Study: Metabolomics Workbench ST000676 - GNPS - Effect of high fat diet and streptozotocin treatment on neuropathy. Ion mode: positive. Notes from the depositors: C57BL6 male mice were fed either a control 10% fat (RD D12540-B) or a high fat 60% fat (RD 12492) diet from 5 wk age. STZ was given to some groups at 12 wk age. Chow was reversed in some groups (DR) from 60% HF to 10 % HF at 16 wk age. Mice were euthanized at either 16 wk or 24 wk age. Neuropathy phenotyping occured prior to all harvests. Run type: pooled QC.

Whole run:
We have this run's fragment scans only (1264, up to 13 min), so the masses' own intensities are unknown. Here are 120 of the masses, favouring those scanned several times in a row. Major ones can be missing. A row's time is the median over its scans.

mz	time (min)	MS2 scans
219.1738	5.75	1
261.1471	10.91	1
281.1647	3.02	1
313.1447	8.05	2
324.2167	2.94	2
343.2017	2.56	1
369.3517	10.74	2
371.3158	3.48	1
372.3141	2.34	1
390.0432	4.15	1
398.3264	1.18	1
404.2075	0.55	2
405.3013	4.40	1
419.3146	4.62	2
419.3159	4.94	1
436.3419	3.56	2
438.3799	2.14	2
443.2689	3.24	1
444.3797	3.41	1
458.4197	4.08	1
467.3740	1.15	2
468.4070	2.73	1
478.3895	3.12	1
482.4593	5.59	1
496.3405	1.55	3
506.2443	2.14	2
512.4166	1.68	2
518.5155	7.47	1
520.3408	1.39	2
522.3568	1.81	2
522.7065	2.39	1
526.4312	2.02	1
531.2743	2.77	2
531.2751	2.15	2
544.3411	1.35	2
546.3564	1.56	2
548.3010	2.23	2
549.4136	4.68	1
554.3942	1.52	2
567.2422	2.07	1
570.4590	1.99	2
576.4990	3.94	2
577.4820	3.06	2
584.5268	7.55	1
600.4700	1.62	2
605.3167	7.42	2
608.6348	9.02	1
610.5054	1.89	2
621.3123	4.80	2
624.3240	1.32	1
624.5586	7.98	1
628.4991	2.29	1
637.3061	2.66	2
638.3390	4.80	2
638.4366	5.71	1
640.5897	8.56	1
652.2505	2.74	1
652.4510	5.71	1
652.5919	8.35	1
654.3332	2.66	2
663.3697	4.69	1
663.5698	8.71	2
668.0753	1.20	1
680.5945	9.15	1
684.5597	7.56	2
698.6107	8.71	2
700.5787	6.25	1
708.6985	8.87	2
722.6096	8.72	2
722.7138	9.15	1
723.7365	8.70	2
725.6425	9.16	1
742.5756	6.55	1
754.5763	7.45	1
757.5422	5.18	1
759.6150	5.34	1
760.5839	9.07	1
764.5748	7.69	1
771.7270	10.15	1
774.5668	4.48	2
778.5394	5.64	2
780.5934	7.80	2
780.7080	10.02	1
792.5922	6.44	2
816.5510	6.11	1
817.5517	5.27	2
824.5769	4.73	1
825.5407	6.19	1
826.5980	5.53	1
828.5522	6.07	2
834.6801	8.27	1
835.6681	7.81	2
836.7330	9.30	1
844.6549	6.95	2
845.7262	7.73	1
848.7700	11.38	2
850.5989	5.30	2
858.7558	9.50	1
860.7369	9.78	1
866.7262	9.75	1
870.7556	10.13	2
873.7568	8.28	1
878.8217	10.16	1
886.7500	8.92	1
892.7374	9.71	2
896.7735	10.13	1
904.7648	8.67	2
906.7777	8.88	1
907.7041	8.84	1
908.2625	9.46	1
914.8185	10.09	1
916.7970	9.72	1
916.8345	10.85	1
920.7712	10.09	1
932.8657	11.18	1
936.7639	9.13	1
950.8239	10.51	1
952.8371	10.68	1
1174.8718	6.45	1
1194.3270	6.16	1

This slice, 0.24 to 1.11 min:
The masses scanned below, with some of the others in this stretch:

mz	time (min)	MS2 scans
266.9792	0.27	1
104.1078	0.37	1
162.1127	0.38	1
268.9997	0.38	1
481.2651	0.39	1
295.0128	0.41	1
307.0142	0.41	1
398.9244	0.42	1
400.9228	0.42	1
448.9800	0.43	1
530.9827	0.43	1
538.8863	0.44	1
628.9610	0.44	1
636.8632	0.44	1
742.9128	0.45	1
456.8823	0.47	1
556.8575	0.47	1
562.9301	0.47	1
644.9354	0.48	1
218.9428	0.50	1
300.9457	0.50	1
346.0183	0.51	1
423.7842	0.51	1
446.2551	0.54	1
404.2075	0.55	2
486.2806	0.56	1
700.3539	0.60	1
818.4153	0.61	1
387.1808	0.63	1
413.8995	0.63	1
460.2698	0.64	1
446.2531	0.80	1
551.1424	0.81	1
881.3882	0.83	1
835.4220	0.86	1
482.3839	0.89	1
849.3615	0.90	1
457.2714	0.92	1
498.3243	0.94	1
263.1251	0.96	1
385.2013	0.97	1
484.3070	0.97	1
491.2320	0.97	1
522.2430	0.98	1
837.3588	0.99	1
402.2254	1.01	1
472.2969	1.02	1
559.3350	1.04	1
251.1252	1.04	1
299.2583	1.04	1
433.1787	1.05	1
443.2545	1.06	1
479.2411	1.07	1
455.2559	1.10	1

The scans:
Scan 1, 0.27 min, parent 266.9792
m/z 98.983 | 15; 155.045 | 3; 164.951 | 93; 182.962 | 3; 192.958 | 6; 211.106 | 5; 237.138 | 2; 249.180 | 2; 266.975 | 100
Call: Reads as inorganic or metal-containing ion.

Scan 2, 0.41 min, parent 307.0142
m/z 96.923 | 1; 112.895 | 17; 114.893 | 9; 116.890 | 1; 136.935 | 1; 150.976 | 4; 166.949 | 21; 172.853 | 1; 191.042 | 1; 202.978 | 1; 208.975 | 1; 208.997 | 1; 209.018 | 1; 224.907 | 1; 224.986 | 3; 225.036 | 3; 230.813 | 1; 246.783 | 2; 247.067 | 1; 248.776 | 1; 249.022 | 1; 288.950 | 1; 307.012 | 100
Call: Ion formula probably C15H9NaO4P+. A better scan would help confirm this.

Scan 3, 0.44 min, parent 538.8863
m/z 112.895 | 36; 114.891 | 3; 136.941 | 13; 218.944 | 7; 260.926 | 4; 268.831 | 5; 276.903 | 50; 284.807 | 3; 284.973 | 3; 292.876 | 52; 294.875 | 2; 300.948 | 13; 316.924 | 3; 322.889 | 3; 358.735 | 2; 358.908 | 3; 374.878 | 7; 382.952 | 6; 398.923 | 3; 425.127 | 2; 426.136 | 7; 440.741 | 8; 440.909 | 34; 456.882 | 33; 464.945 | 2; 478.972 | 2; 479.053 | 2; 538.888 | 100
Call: Reads as inorganic or metal-containing ion.

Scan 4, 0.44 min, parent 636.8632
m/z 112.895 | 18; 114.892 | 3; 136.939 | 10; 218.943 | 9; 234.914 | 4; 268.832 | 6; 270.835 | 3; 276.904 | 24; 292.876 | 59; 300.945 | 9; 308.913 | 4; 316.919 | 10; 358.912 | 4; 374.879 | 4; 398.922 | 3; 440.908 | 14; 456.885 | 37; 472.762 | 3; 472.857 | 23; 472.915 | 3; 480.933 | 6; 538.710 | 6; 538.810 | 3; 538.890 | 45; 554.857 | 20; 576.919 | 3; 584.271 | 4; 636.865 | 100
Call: Reads as inorganic or metal-containing ion.

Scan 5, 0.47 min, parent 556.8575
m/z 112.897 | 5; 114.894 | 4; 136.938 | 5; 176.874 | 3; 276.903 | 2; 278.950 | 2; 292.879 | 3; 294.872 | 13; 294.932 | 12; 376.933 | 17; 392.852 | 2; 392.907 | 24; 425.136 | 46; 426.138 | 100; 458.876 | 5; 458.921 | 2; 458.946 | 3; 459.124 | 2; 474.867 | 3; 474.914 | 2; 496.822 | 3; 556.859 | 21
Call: Reads as inorganic or metal-containing ion.

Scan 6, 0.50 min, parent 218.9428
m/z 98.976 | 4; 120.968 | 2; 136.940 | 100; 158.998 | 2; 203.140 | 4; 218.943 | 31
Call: Reads as inorganic or metal-containing ion.

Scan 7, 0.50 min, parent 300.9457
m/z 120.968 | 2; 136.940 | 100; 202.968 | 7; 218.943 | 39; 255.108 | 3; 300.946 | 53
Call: Reads as inorganic or metal-containing ion.

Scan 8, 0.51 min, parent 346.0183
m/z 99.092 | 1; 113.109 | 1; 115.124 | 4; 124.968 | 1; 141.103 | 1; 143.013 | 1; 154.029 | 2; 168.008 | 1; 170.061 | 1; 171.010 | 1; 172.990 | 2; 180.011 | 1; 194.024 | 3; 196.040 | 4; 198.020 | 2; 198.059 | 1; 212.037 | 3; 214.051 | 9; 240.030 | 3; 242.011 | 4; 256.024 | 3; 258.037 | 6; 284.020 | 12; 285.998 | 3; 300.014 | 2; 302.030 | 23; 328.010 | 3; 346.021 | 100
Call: Reads as metal adduct ion.

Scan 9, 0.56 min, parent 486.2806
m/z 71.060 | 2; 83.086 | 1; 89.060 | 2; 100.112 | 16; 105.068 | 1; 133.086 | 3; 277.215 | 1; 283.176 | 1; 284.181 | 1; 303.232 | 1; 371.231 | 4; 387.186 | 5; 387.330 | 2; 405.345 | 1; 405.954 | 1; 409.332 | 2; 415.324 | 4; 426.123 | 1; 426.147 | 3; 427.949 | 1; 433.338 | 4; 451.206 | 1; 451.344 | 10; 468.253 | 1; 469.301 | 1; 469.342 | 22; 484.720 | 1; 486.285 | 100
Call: By mass alone: 133.086 C6H13O3+, 100.112 C6H14N+, 89.060 C4H9O2+, 83.086 C6H11+, 71.060 C3H7N2+. No formula scored well. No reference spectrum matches.

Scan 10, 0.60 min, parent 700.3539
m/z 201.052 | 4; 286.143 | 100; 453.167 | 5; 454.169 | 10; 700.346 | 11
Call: Formula candidates: C27H59NO17P+, score 0.08. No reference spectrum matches.

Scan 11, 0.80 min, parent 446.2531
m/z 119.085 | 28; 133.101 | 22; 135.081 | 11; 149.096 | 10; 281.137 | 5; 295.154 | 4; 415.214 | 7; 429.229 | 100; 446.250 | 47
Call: By mass alone: 149.096 C10H13O+, 135.081 C9H11O+, 133.101 C10H13+, 119.085 C9H11+. Formula candidates: C25H36NO6+, score 0.37. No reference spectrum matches.

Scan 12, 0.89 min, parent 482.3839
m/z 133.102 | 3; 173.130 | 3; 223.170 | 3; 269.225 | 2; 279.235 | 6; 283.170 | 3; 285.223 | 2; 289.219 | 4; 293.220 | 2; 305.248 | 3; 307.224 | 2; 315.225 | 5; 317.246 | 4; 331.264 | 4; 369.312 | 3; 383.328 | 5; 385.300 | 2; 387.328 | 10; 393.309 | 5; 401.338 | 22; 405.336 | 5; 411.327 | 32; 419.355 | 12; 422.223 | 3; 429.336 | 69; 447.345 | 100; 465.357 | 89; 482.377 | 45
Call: Losses from the precursor: NH3 to 465.357, H2O + NH3 to 447.345. Fragments: 465.357 C28H49O5+, 447.345 C28H47O4+, 429.336 C28H45O3+, 411.327 C28H43O2+. Likely formula C28H48O5 ([M+NH4]+, ion C28H52NO5+).

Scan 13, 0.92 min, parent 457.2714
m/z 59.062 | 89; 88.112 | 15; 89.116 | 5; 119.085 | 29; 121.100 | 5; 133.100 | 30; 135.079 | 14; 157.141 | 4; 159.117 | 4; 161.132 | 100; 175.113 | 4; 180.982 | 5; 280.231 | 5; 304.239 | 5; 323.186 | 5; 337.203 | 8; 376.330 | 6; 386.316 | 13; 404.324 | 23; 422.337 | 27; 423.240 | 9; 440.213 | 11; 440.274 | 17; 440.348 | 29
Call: By mass alone: 161.132 C12H17+, 133.100 C10H13+, 119.085 C9H11+, 88.112 C5H14N+. No formula scored well. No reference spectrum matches.

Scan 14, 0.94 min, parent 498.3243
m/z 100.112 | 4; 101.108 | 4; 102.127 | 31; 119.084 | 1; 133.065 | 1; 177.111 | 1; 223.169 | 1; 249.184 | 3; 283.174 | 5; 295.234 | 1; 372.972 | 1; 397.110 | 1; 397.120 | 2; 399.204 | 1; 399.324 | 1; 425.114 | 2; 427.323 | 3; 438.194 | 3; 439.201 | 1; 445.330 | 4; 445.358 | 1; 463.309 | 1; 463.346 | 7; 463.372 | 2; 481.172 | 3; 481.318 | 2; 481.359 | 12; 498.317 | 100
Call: By mass alone: 102.127 C6H16N+, 101.108 C5H13N2+, 100.112 C6H14N+. No formula scored well. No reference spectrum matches.

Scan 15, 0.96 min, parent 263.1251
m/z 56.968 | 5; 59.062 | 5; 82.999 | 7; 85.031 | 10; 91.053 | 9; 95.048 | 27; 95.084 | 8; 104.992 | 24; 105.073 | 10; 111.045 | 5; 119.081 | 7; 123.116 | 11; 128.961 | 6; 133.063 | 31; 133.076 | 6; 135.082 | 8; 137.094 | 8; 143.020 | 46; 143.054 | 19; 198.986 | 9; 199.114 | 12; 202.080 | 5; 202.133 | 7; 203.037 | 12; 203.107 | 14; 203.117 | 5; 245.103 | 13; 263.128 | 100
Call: By mass alone: 133.076 C8H9N2+, 123.116 C9H15+, 119.081 C4H11N2O2+, 91.053 C7H7+. No formula scored well. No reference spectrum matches.

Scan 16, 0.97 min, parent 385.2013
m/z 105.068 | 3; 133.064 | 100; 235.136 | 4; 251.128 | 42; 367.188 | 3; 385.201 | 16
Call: Peaks explained: 251.128 C14H19O4+, 133.064 C9H9O+. Likely formula C23H28O5 ([M+H]+, ion C23H29O5+).

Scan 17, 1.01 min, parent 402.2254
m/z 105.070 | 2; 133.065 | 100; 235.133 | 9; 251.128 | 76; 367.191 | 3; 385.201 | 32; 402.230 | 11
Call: Ion formula probably C23H32NO5+.

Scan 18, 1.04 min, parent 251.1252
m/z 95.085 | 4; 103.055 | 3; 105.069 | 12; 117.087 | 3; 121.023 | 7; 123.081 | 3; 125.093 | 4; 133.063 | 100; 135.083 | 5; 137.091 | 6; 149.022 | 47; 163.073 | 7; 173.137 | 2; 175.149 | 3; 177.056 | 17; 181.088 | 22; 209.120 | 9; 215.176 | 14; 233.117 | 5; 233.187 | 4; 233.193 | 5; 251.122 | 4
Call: Ion formula probably C12H20NaO4+. The call may need more than this one scan.

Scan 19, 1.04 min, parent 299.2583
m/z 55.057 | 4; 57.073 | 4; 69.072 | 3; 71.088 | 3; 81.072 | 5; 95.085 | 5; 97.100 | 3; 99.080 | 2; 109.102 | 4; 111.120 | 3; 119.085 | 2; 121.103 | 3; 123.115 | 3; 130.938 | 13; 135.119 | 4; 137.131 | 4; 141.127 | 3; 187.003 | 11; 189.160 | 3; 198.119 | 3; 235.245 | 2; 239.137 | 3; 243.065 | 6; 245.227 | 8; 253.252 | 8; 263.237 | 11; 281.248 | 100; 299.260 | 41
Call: Losses from the precursor: 2 H2O to 263.237. Likely formula C18H34O3 ([M+H]+, ion C18H35O3+). A better scan would help confirm this.
Ranked candidates for C18H34O3 [M+H]+:
0.12 10-Oxooctadecanoic acid, CCCCCCCCC(=O)CCCCCCCCC(=O)O
0.06 12-Oxooctadecanoic acid, CCCCCCC(=O)CCCCCCCCCCC(=O)O
0.03 4-Oxooctadecanoic acid, CCCCCCCCCCCCCCC(=O)CCC(=O)O
0.79 not listed

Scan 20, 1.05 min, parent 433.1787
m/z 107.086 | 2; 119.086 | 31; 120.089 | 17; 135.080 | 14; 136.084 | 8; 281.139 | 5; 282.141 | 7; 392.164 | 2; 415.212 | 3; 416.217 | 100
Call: By mass alone: 135.080 C9H11O+, 119.086 C9H11+. No formula scored well. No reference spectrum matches.

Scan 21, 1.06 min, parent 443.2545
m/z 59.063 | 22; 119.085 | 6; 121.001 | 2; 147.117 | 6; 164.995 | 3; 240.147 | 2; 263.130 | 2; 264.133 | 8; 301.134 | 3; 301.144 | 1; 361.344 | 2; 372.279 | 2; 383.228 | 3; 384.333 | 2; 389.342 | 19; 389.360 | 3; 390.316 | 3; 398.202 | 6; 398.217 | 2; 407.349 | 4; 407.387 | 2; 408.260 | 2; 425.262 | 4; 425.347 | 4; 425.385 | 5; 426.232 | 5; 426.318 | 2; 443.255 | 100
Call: By mass alone: 147.117 C11H15+, 119.085 C9H11+. No formula scored well. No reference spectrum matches.

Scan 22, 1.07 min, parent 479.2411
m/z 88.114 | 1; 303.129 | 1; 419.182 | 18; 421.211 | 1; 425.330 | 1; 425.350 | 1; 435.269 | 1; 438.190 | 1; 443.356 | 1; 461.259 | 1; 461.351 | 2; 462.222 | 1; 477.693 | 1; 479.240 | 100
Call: Ion formula probably C27H36NaO6+. A better scan would help confirm this.

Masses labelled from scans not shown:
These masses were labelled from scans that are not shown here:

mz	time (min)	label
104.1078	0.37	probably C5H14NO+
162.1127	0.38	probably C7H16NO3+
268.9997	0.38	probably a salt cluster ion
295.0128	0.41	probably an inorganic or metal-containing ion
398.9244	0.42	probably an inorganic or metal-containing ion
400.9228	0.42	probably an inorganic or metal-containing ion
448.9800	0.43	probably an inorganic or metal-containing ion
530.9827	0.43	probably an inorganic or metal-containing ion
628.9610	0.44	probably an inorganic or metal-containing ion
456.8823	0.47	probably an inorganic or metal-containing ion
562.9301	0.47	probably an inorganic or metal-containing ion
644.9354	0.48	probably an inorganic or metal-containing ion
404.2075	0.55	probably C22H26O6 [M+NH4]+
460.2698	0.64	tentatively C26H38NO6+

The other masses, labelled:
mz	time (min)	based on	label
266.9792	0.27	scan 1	probably an inorganic or metal-containing ion
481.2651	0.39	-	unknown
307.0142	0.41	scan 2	tentatively C15H9NaO4P+
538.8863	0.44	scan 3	probably an inorganic or metal-containing ion
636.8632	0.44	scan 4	probably an inorganic or metal-containing ion
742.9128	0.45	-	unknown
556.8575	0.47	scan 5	probably an inorganic or metal-containing ion
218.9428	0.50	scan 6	probably an inorganic or metal-containing ion
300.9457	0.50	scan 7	probably an inorganic or metal-containing ion
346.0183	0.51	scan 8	probably a metal adduct ion
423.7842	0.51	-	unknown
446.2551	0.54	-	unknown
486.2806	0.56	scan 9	unknown
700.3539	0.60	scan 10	unknown
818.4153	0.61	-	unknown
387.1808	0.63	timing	probably [M+H]+ of the molecule that gives 404.2075 (C22H26O6)
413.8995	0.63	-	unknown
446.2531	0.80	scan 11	unknown
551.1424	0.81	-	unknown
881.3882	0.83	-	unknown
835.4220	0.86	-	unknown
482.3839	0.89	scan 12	probably C28H48O5 [M+NH4]+
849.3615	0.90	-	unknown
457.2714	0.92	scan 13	unknown
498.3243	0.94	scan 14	unknown
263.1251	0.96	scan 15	unknown
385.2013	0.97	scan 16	probably C23H28O5 [M+H]+
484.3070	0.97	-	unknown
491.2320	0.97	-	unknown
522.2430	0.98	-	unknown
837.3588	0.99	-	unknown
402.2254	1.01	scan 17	tentatively C23H32NO5+
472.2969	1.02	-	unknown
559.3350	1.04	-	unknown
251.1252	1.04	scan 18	tentatively C12H20NaO4+
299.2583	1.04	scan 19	probably C18H34O3 [M+H]+
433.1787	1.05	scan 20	unknown
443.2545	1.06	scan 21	unknown
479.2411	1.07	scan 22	tentatively C27H36NaO6+
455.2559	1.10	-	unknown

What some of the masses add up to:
- At 0.55 min, 2 masses probably come from one molecule, C22H26O6: 404.2075 [M+NH4]+ and 387.1808 [M+H]+.